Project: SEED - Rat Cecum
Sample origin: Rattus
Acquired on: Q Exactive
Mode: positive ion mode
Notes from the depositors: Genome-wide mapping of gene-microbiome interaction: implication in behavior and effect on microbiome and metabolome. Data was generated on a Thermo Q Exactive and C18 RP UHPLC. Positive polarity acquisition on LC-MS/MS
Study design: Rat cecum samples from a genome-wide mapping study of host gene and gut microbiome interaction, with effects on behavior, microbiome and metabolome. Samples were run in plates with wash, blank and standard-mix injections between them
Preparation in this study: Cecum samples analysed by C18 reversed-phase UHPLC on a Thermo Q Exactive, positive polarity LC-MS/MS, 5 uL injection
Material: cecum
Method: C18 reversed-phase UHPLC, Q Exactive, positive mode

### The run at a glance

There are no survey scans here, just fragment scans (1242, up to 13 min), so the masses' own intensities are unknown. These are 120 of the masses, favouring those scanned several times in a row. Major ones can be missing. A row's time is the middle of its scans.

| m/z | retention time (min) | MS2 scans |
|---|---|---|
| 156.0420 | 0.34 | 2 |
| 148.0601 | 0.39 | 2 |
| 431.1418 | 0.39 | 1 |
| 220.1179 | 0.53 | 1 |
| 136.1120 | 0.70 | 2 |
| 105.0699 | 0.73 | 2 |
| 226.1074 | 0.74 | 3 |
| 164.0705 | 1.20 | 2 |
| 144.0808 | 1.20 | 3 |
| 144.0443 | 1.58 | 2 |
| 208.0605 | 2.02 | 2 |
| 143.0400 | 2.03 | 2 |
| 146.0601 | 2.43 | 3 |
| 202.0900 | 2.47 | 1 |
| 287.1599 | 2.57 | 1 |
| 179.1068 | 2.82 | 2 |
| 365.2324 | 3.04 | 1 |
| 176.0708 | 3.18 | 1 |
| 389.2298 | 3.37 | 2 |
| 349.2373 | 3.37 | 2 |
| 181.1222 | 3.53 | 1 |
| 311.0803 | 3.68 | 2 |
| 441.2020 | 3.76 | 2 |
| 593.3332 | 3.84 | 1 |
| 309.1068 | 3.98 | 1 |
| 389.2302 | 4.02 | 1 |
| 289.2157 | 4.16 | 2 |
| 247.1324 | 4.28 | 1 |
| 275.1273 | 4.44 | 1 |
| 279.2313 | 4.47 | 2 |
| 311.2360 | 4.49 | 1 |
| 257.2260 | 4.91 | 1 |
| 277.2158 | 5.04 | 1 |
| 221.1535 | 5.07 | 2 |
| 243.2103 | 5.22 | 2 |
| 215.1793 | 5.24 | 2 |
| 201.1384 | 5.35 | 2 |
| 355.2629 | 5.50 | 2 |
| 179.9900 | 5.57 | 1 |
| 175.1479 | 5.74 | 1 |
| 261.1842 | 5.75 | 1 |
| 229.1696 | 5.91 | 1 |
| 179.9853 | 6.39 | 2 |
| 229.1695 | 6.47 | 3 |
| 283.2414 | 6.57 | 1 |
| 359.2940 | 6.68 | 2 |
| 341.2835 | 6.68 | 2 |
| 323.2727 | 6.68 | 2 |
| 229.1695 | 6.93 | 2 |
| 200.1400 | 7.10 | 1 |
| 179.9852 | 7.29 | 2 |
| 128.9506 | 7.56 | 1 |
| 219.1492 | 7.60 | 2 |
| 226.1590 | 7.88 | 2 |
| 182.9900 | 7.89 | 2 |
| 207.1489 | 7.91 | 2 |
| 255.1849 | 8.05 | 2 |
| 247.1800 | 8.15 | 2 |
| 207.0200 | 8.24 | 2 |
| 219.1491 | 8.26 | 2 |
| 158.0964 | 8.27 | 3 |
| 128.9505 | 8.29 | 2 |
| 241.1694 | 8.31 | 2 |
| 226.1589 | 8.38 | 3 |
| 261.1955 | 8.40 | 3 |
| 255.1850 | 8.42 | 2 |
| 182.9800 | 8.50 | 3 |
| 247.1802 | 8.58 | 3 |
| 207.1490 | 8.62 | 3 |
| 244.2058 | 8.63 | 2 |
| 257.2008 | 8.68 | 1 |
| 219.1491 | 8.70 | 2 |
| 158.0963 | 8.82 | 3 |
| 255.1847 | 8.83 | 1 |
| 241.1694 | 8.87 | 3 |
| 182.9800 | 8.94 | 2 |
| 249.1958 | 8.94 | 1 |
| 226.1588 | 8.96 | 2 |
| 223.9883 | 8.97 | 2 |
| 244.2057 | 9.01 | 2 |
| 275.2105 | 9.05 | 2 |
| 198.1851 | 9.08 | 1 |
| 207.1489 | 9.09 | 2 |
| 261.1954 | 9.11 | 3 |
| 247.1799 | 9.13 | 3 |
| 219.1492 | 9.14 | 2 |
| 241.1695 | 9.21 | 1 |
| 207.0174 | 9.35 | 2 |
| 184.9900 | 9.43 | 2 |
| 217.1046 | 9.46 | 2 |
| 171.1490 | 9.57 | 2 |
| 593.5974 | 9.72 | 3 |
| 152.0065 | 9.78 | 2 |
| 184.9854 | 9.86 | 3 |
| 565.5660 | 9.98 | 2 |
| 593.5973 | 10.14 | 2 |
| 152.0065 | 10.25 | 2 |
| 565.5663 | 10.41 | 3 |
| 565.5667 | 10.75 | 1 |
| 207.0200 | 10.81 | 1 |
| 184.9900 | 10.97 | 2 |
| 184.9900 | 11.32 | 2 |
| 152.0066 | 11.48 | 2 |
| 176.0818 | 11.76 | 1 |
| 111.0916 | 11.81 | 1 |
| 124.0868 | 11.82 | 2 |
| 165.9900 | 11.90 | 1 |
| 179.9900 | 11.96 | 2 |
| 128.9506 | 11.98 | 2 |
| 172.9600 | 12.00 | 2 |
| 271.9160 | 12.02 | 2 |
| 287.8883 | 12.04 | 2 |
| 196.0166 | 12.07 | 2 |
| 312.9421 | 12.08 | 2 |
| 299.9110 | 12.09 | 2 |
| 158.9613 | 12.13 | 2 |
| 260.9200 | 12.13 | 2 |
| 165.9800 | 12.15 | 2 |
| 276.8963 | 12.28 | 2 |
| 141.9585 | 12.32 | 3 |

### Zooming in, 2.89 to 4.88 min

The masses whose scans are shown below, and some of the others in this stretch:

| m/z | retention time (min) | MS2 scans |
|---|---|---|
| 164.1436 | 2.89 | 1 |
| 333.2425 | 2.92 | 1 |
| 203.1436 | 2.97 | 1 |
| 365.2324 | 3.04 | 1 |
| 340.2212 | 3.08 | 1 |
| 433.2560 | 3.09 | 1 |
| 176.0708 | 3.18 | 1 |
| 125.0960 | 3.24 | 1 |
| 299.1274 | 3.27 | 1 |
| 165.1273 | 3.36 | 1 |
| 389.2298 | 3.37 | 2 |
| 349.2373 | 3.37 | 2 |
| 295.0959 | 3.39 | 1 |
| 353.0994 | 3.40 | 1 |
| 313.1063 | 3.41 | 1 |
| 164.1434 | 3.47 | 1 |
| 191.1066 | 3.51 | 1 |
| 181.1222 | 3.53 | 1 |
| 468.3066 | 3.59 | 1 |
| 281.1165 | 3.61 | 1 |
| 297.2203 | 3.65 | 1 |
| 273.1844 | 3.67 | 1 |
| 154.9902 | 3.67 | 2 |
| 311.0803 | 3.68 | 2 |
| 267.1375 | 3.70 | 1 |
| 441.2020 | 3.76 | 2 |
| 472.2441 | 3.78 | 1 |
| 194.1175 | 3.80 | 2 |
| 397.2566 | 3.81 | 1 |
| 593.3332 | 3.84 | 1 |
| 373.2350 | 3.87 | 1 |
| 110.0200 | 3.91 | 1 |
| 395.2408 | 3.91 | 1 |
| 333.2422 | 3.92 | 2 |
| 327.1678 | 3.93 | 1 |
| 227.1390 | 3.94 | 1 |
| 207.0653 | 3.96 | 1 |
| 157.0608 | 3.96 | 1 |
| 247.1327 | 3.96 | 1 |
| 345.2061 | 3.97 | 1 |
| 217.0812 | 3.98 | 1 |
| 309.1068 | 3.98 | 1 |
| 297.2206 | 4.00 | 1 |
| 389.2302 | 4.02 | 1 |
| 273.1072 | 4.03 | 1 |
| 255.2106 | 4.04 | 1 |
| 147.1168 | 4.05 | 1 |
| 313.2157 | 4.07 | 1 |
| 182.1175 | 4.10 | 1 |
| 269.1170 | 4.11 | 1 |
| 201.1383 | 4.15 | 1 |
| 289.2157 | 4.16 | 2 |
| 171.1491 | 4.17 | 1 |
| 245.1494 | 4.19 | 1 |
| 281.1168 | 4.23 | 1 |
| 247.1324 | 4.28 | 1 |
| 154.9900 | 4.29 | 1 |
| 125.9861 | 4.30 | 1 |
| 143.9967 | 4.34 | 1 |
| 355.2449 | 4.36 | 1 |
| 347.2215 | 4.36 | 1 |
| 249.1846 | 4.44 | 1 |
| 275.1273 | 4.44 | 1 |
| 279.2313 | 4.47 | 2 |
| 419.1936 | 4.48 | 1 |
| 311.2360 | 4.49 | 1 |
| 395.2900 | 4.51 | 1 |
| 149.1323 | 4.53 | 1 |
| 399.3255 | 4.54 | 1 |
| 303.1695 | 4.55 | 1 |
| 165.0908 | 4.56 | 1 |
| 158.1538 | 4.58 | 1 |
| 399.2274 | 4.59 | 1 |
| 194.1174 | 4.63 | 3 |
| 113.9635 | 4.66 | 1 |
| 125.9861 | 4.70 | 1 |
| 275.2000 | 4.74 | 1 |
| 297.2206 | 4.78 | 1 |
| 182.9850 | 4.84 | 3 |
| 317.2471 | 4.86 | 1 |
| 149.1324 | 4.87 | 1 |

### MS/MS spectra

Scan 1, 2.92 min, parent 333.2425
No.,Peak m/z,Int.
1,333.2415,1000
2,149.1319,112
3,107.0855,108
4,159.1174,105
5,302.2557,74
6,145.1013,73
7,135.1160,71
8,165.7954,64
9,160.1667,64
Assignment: Best ion formula, uncertain: C21H33O3+. Confidence 0.89.
Chance of each structure for C21H32O3 [M+H]+:
CC(=O)OC1CCC2C3CCC4=CC(O)CCC4(C)C3CCC12C (0.16)
oxymetholone, CC12CC(=CO)C(=O)CC1CCC1C2CCC2(C)C1CCC2(C)O (0.09)
Alfaxalone, CC(=O)C1CCC2C3CCC4CC(O)CCC4(C)C3C(=O)CC12C (0.07)
CC(=O)OC1CC2C3CCC4CCCCC4(C)C3CCC2(C)C1=O (0.07)
CC(=O)OC1C(=O)CC2C3CCC4CCCCC4(C)C3CCC12C (0.03)
not listed (0.58)
Peaks:
m/z 107.0855 C8H11+
m/z 135.1160 C10H15+
m/z 145.1013 C11H13+
m/z 149.1319 C11H17+
m/z 159.1174 C12H15+
m/z 333.2415 precursor

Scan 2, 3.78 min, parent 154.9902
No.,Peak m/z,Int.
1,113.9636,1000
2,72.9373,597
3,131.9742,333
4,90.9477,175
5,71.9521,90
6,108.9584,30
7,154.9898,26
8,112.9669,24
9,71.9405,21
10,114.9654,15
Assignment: Reads as inorganic or metal-containing ion. Confidence 0.80.

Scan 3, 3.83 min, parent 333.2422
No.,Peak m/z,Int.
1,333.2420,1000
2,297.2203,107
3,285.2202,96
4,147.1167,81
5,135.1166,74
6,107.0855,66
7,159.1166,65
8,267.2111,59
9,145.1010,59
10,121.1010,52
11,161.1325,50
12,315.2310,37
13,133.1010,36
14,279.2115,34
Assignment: Tentatively Alfaxalone, CC(=O)C1CCC2C3CCC4CC(O)CCC4(C)C3C(=O)CC12C or a related isomer (C21H32O3, [M+H]+). Confidence 0.63.
Chance of each structure for C21H32O3 [M+H]+:
Alfaxalone, CC(=O)C1CCC2C3CCC4CC(O)CCC4(C)C3C(=O)CC12C (0.47)
CC(=O)C1CCC2C3CCC4CC(O)CCC4(C)C3C3OC3C12C (0.06)
not listed (0.47)
Peaks:
m/z 107.0855 C8H11+
m/z 121.1010 C9H13+
m/z 133.1010 C10H13+
m/z 135.1166 C10H15+
m/z 145.1010 C11H13+
m/z 147.1167 C11H15+
m/z 159.1166 C12H15+
m/z 161.1325 C12H17+
m/z 267.2111 C20H27+
m/z 279.2115 C21H27+ loss of 3 H2O
m/z 285.2202 C20H29O+ loss of CH4O2
m/z 297.2203 C21H29O+ loss of 2 H2O
m/z 315.2310 C21H31O2+ loss of H2O
m/z 333.2420 precursor

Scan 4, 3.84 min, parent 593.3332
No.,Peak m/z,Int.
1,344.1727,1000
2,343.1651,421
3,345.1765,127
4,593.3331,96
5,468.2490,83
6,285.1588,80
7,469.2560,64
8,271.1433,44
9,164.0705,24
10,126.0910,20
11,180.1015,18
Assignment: C33H45N4O6+; most likely C33H44N4O6 as [M+H]+. No structure assigned. Confidence 0.74. Class: Tetrapyrroles and derivatives.
Chance of each structure for C33H44N4O6 [M+H]+:
CCC1=C(C)C(Cc2[nH]c(C=C3N=C(CC4NC(=O)C(C)C4CC)C(C)=C3CCC(=O)O)c(CCC(=O)O)c2C)NC1=O (in silico) (0.16)
not listed (0.84)
Peaks:
m/z 271.1433 C16H19N2O2+
m/z 285.1588 C17H21N2O2+
m/z 343.1651 C19H23N2O4+
m/z 344.1727 C19H24N2O4+•
m/z 468.2490 C26H34N3O5+
m/z 593.3331 precursor

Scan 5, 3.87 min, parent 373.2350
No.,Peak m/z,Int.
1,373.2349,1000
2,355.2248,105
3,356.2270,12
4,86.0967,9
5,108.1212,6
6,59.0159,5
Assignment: C21H34NaO4+; most likely C21H34O4 as [M+Na]+. No structure assigned. A better scan would help confirm this. Confidence 0.88.
Chance of each structure for C21H34O4 [M+Na]+:
Carboprostacyclin, CCCCCC(O)C=CC1C(O)CC2CC(=CCCCC(=O)O)CC21 (0.13)
5-trans U-46619, CCCCCC(O)C=CC1C2CC(CO2)C1CC=CCCCC(=O)O (0.04)
not listed (0.83)
Peaks:
m/z 355.2248 C21H32NaO3+ loss of H2O
m/z 373.2349 precursor

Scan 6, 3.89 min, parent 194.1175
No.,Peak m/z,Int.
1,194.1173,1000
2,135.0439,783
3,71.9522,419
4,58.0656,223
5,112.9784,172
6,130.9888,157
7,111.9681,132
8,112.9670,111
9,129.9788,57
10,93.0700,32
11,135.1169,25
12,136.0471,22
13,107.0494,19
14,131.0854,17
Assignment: C11H16NO2+; most likely C11H16NO2 as [M]+. No structure assigned. Confidence 0.81.
Chance of each structure for C11H16NO2 [M]+:
(4-carboxyphenyl)methyl-trimethylazanium, C[N+](C)(C)Cc1ccc(C(=O)O)cc1 (0.48)
(3-carboxyphenyl)methyl-trimethylazanium, C[N+](C)(C)Cc1cccc(C(=O)O)c1 (0.03)
not listed (0.49)
Peaks:
m/z 58.0656 C3H8N+
m/z 93.0700 C7H9+
m/z 135.0439 C8H7O2+ loss of C3H9N
m/z 194.1173 precursor

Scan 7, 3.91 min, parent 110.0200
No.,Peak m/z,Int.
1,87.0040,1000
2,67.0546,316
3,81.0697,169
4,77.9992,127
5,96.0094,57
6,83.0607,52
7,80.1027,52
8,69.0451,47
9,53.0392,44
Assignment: Reads as inorganic or metal-containing ion. A better scan would help confirm this. Confidence 0.90.

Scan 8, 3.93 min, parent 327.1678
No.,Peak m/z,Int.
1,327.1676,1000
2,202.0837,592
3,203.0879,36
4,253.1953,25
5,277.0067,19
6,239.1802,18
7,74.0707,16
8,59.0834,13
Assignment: C17H24N2NaO3+; most likely C17H24N2O3 as [M+Na]+. No structure assigned. A better scan would help confirm this. Confidence 0.75.
Peaks:
m/z 202.0837 C10H13NNaO2+
m/z 327.1676 precursor

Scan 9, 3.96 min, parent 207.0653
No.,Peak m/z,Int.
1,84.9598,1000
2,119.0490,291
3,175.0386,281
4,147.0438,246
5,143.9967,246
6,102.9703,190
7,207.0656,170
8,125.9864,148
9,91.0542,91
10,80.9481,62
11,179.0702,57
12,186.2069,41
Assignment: [M+H-H2O]+ of C11H12O5; best candidate, uncertain: Sinapic acid, COc1cc(C=CC(=O)O)cc(OC)c1O. Much of the strong signal is not assigned to this ion.

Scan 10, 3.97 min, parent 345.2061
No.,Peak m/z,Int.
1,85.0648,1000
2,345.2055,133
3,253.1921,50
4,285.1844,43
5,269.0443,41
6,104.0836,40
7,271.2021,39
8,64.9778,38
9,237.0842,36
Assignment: Best ion formula, uncertain: C21H29O4+. Confidence 0.64.
Chance of each structure for C21H28O4 [M+H]+:
CC(=O)C1CCC2C3C(O)CC4=CC(=O)CCC4(C)C3C(=O)CC12C (0.11)
CC(=O)C1CCC2C3CCC45OC4C(=O)CCC5(C)C3C(=O)CC12C (0.07)
CC(=O)C1CCC2C3CCC4=CC(=O)CC(O)C4(C)C3C(=O)CC12C (0.06)
not listed (0.76)
Peaks:
m/z 85.0648 C5H9O+
m/z 285.1844 C19H25O2+ loss of C2H4O2
m/z 345.2055 precursor

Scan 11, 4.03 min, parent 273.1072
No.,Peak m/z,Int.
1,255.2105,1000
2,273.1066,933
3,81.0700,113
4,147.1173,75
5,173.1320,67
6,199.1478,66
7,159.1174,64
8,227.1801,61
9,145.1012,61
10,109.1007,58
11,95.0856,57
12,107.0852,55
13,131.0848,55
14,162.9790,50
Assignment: Fragments with one fitting formula: 147.1173 C11H15+, 145.1012 C11H13+, 131.0848 C10H11+, 107.0852 C8H11+, 95.0856 C7H11+, 81.0700 C6H9+.

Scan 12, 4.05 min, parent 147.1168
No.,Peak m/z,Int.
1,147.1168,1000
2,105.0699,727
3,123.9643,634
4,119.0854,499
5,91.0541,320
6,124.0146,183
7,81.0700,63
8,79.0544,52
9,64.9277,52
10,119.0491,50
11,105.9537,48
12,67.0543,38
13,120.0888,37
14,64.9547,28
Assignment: Best ion formula, uncertain: C11H15+. Confidence 0.89.
Peaks:
m/z 67.0543 C5H7+ loss of C6H8
m/z 79.0544 C6H7+ loss of C5H8
m/z 81.0700 C6H9+ loss of C5H6
m/z 91.0541 C7H7+ loss of C4H8
m/z 105.0699 C8H9+ loss of C3H6
m/z 119.0854 C9H11+ loss of C2H4
m/z 147.1168 precursor

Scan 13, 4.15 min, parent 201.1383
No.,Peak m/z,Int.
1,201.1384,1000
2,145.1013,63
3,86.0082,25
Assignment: C13H17N2+; most likely C13H16N2 as [M+H]+. No structure assigned. A better scan would help confirm this. Confidence 0.84.
Peaks:
m/z 145.1013 C11H13+ loss of C2H4N2
m/z 201.1384 precursor

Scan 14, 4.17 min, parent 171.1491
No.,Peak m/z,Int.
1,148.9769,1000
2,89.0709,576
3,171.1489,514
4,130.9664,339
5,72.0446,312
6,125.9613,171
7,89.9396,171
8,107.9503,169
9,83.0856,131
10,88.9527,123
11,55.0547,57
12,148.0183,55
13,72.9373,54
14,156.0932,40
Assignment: Best ion formula, uncertain: C9H19N2O+.

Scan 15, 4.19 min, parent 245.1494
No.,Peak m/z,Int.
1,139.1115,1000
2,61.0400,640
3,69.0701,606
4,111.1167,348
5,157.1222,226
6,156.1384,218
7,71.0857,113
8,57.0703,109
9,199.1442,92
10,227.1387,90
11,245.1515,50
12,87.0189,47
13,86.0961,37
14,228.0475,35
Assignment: [M+H]+ of C11H20N2O4; best candidate, uncertain: 2-(carbamoylcarbamoyl)-2-ethyl-3-methylhexanoic acid, CCCC(C)C(CC)(C(=O)O)C(=O)NC(N)=O. Confidence 0.67.
Chance of each structure for C11H20N2O4 [M+H]+:
2-(carbamoylcarbamoyl)-2-ethyl-3-methylhexanoic acid, CCCC(C)C(CC)(C(=O)O)C(=O)NC(N)=O (0.67)
not listed (0.33)
Peaks:
m/z 57.0703 C4H9+
m/z 69.0701 C5H9+
m/z 71.0857 C5H11+
m/z 87.0189 C2H3N2O2+
m/z 111.1167 C8H15+
m/z 139.1115 C9H15O+
m/z 156.1384 C9H18NO+ loss of C2H3NO3
m/z 157.1222 C9H17O2+ loss of C2H4N2O2
m/z 199.1442 C10H19N2O2+ loss of CH2O2
m/z 227.1387 C11H19N2O3+ loss of H2O
m/z 245.1515 precursor

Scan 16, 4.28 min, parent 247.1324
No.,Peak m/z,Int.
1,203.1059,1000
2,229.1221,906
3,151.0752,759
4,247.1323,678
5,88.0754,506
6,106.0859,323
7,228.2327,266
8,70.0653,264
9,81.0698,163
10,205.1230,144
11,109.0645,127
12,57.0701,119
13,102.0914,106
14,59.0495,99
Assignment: Neutral losses: H2O to 229.1221, C2H2O to 205.1230. Fragments with one fitting formula: 109.0645 C7H9O+, 102.0914 C5H12NO+, 88.0754 C4H10NO+, 81.0698 C6H9+, 70.0653 C4H8N+, 59.0495 C3H7O+, 57.0701 C4H9+.

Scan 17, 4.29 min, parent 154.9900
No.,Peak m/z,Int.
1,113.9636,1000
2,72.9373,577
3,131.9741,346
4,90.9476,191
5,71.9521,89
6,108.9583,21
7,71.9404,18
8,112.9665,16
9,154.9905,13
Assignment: Reads as inorganic or metal-containing ion. Confidence 0.80.

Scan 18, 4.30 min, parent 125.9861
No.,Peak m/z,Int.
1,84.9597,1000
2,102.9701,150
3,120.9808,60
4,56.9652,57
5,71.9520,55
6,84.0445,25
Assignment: Probably not a sample metabolite as such: calcium adduct ion, CaC3H4NO2+. Confidence 0.65.

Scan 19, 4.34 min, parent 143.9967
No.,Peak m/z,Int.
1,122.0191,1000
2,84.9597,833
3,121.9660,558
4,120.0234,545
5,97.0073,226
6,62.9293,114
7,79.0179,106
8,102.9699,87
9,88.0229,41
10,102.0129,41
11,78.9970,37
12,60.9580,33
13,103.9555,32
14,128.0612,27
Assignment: Reads as inorganic or metal-containing ion. A better scan would help confirm this. Confidence 0.78.

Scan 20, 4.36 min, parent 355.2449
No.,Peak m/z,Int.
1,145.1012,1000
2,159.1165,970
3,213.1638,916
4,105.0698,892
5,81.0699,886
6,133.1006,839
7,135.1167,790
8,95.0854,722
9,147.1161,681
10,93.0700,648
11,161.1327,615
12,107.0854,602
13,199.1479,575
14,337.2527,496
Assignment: Candidate ion formulas, none certain: C24H35S+, score 0.53. If C24H35S+: assigned ions: 213.1638 C16H21+, 199.1479 C15H19+, 161.1327 C12H17+, 159.1165 C12H15+, 147.1161 C11H15+, 145.1012 C11H13+, 135.1167 C10H15+, 133.1006 C10H13+, 107.0854 C8H11+, 105.0698 C8H9+, 95.0854 C7H11+, 93.0700 C7H9+, 81.0699 C6H9+.

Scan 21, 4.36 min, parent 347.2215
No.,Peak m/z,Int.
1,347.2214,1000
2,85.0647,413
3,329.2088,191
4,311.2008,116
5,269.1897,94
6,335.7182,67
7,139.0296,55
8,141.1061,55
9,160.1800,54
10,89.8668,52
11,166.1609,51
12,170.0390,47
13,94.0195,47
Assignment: Composition C21H31O4+; not identified further. A better scan would help confirm this. Confidence 0.98.
Chance of each structure for C21H30O4 [M+H]+:
CC12CCC(O)CC1=CCC1C2CCC2(C)C1CC1OC12C(=O)CO (0.23)
not listed (0.77)
Peaks:
m/z 85.0647 C5H9O+
m/z 269.1897 C19H25O+ loss of C2H6O3
m/z 311.2008 C21H27O2+ loss of 2 H2O
m/z 347.2214 precursor

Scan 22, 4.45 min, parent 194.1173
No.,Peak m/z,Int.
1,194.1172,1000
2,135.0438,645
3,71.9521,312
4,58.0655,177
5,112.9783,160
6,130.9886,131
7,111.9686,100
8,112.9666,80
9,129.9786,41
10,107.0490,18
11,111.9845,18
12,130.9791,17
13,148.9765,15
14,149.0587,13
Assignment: C11H16NO2+; most likely C11H16NO2 as [M]+. No structure assigned. Confidence 0.81.
Chance of each structure for C11H16NO2 [M]+:
(4-carboxyphenyl)methyl-trimethylazanium, C[N+](C)(C)Cc1ccc(C(=O)O)cc1 (0.48)
(3-carboxyphenyl)methyl-trimethylazanium, C[N+](C)(C)Cc1cccc(C(=O)O)c1 (0.03)
not listed (0.49)
Peaks:
m/z 58.0655 C3H8N+
m/z 135.0438 C8H7O2+ loss of C3H9N
m/z 194.1172 precursor

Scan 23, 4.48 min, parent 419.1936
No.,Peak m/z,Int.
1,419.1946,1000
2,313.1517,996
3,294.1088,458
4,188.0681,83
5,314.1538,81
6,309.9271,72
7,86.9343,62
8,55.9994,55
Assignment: Best ion formula, uncertain: C23H28N2NaO4+. Confidence 0.64.
Peaks:
m/z 188.0681 C9H11NNaO2+
m/z 294.1088 C16H17NNaO3+
m/z 313.1517 C16H22N2NaO3+
m/z 419.1946 precursor

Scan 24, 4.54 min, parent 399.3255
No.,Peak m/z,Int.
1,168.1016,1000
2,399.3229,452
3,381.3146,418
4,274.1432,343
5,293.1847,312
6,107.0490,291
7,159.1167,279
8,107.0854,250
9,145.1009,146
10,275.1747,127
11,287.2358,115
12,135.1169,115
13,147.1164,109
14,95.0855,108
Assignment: Composition C27H43O2+; not identified further. Confidence 0.98. Class: Steroids and steroid derivatives. A better scan would help confirm this.
Peaks:
m/z 95.0855 C7H11+
m/z 107.0490 C7H7O+
m/z 107.0854 C8H11+
m/z 135.1169 C10H15+
m/z 145.1009 C11H13+
m/z 147.1164 C11H15+
m/z 159.1167 C12H15+
m/z 287.2358 C20H31O+
m/z 381.3146 C27H41O+ loss of H2O
m/z 399.3229 precursor

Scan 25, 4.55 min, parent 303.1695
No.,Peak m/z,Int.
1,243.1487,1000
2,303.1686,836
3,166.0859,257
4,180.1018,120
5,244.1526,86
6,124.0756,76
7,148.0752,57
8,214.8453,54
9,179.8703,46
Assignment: Tentatively CCC1=C(C)C(=O)NC1=Cc1[nH]c(C)c(CCC(=O)O)c1C or a related isomer (C17H22N2O3, [M+H]+). Confidence 0.51. Class: Tetrapyrroles and derivatives.
Chance of each structure for C17H22N2O3 [M+H]+:
CCC1=C(C)C(=O)NC1=Cc1[nH]c(C)c(CCC(=O)O)c1C (0.29)
CCC1=C(CC)C(=Cc2[nH]cc(CCC(=O)O)c2C)NC1=O (0.05)
CCC1=C(C)C(=O)NC1=Cc1cc(C)c(CCCC(=O)O)[nH]1 (0.04)
not listed (0.62)
Peaks:
m/z 124.0756 C7H10NO+
m/z 148.0752 C9H10NO+
m/z 166.0859 C9H12NO2+
m/z 180.1018 C10H14NO2+
m/z 243.1487 C15H19N2O+ loss of C2H4O2
m/z 303.1686 precursor

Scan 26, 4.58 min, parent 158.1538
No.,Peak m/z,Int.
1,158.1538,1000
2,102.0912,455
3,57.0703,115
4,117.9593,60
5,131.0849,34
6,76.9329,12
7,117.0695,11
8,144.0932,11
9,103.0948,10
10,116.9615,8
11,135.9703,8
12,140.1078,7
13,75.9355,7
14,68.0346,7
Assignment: C9H20NO+; most likely C9H19NO as [M+H]+. No structure assigned. A better scan would help confirm this. Confidence 0.93.
Peaks:
m/z 57.0703 C4H9+
m/z 102.0912 C5H12NO+ loss of C4H8
m/z 158.1538 precursor

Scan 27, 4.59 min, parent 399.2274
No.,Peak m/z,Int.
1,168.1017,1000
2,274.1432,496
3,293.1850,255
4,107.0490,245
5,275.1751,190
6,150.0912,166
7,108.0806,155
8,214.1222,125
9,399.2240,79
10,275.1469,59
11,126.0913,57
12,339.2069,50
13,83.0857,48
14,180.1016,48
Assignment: C23H31N2O4+; most likely C23H30N2O4 as [M+H]+. No structure assigned. Confidence 0.84.
Peaks:
m/z 83.0857 C6H11+
m/z 107.0490 C7H7O+
m/z 108.0806 C7H10N+
m/z 126.0913 C7H12NO+
m/z 150.0912 C9H12NO+
m/z 168.1017 C9H14NO2+
m/z 180.1016 C10H14NO2+
m/z 214.1222 C14H16NO+
m/z 274.1432 C16H20NO3+
m/z 275.1751 C16H23N2O2+
m/z 293.1850 C16H25N2O3+
m/z 339.2069 C21H27N2O2+ loss of C2H4O2
m/z 399.2240 precursor

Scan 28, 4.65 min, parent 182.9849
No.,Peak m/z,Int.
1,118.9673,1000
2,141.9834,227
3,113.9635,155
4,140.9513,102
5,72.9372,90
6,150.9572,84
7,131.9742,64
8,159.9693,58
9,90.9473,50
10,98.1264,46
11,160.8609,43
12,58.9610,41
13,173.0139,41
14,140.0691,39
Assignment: Reads as inorganic or metal-containing ion. Confidence 0.80.

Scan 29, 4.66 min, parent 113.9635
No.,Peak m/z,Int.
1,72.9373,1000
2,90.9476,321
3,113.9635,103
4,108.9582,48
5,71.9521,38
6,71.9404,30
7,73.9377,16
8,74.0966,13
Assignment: Reads as inorganic or metal-containing ion. Confidence 0.80.

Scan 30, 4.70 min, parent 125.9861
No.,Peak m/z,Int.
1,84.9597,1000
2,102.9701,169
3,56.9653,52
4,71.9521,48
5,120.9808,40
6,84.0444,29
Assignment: Probably not a sample metabolite as such: calcium adduct ion, CaC3H4NO2+. Confidence 0.65.

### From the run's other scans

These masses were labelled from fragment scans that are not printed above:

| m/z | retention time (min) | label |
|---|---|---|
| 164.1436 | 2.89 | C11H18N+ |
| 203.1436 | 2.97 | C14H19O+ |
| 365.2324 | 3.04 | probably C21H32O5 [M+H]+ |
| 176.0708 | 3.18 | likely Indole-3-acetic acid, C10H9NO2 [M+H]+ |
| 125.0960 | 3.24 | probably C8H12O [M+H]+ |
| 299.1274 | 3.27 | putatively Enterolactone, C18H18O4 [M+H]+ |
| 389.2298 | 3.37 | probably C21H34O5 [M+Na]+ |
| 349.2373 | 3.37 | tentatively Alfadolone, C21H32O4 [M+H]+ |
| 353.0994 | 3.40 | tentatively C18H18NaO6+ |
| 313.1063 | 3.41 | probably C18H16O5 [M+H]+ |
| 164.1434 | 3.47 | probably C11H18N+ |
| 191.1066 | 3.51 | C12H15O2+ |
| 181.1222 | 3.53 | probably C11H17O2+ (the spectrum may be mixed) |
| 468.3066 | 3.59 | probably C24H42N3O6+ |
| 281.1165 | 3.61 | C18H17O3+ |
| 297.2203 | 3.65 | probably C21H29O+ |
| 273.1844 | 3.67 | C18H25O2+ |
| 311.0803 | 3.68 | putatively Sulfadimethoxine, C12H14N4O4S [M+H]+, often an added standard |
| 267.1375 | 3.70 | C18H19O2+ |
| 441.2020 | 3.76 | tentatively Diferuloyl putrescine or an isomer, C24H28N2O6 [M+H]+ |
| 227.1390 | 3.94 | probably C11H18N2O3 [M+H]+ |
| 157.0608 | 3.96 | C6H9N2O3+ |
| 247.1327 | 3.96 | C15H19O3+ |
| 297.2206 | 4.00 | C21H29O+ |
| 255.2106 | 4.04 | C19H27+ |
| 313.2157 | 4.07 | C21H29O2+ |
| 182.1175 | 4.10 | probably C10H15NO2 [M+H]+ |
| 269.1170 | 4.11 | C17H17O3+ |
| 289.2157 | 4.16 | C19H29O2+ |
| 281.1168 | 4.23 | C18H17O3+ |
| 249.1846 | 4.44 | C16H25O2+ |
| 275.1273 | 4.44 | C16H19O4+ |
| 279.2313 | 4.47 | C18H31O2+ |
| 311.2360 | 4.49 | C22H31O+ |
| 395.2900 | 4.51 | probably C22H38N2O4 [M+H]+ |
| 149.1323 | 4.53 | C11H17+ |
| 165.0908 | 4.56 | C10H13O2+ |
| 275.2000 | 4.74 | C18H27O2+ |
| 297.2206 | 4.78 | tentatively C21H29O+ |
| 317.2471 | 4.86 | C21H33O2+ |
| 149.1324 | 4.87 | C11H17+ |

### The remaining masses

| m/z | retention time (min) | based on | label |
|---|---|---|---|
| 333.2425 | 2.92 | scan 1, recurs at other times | tentatively C21H33O3+ (perhaps background, or a peak's tail) |
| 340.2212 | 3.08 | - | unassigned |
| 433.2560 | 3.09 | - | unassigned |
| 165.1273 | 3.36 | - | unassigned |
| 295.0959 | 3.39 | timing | probably [M+H-H2O]+ of the molecule that gives 313.1063 (C18H16O5) |
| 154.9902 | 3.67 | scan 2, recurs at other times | probably an inorganic or metal-containing ion (perhaps background, or a peak's tail) |
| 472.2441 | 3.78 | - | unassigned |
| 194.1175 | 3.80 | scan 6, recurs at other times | probably C11H16NO2 [M]+ (perhaps background, or a peak's tail) |
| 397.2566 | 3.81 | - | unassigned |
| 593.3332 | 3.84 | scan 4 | probably C33H44N4O6 [M+H]+ |
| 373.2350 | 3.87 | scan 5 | probably C21H34O4 [M+Na]+ |
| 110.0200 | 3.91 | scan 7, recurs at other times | probably an inorganic or metal-containing ion (perhaps background, or a peak's tail) |
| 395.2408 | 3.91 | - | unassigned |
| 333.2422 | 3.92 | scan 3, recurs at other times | tentatively Alfaxalone or an isomer, C21H32O3 [M+H]+ (perhaps background, or a peak's tail) |
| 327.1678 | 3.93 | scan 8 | probably C17H24N2O3 [M+Na]+ |
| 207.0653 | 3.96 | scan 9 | tentatively Sinapic acid, C11H12O5 [M+H-H2O]+ (the spectrum may be mixed) |
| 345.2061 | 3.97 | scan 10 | tentatively C21H29O4+ |
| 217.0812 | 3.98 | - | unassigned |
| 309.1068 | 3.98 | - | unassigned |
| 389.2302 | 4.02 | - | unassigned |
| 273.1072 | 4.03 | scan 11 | unassigned |
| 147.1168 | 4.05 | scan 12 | tentatively C11H15+ |
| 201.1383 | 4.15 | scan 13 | probably C13H16N2 [M+H]+ |
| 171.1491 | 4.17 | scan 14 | tentatively C9H19N2O+ |
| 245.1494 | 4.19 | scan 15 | tentatively 2-(carbamoylcarbamoyl)-2-ethyl-3-methylhexanoic acid, C11H20N2O4 [M+H]+ |
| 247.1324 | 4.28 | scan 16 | unassigned |
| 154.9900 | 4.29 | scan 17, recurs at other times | probably an inorganic or metal-containing ion (perhaps background, or a peak's tail) |
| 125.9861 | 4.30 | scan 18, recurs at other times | probably a calcium adduct ion (perhaps background, or a peak's tail) |
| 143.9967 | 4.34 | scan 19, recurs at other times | probably an inorganic or metal-containing ion (perhaps background, or a peak's tail) |
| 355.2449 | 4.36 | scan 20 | unassigned |
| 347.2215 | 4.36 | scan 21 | probably C21H31O4+ |
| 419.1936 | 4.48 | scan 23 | tentatively C23H28N2NaO4+ |
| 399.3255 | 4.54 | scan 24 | probably C27H43O2+ |
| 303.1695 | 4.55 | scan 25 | tentatively CCC1=C(C)C(=O)NC1=Cc1[nH]c(C)c(CCC(=O)O)c1C or an isomer, C17H22N2O3 [M+H]+ |
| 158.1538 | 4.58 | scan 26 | probably C9H19NO [M+H]+ |
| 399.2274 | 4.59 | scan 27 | probably C23H30N2O4 [M+H]+ |
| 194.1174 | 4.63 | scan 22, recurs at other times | probably C11H16NO2 [M]+ (perhaps background, or a peak's tail) |
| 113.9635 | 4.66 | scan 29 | probably an inorganic or metal-containing ion |
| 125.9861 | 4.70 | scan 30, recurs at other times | probably a calcium adduct ion (perhaps background, or a peak's tail) |
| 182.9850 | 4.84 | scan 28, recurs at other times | probably an inorganic or metal-containing ion (perhaps background, or a peak's tail) |

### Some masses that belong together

- At 3.41 min, 2 masses probably come from one molecule, C18H16O5: 313.1063 [M+H]+ and 295.0959 [M+H-H2O]+.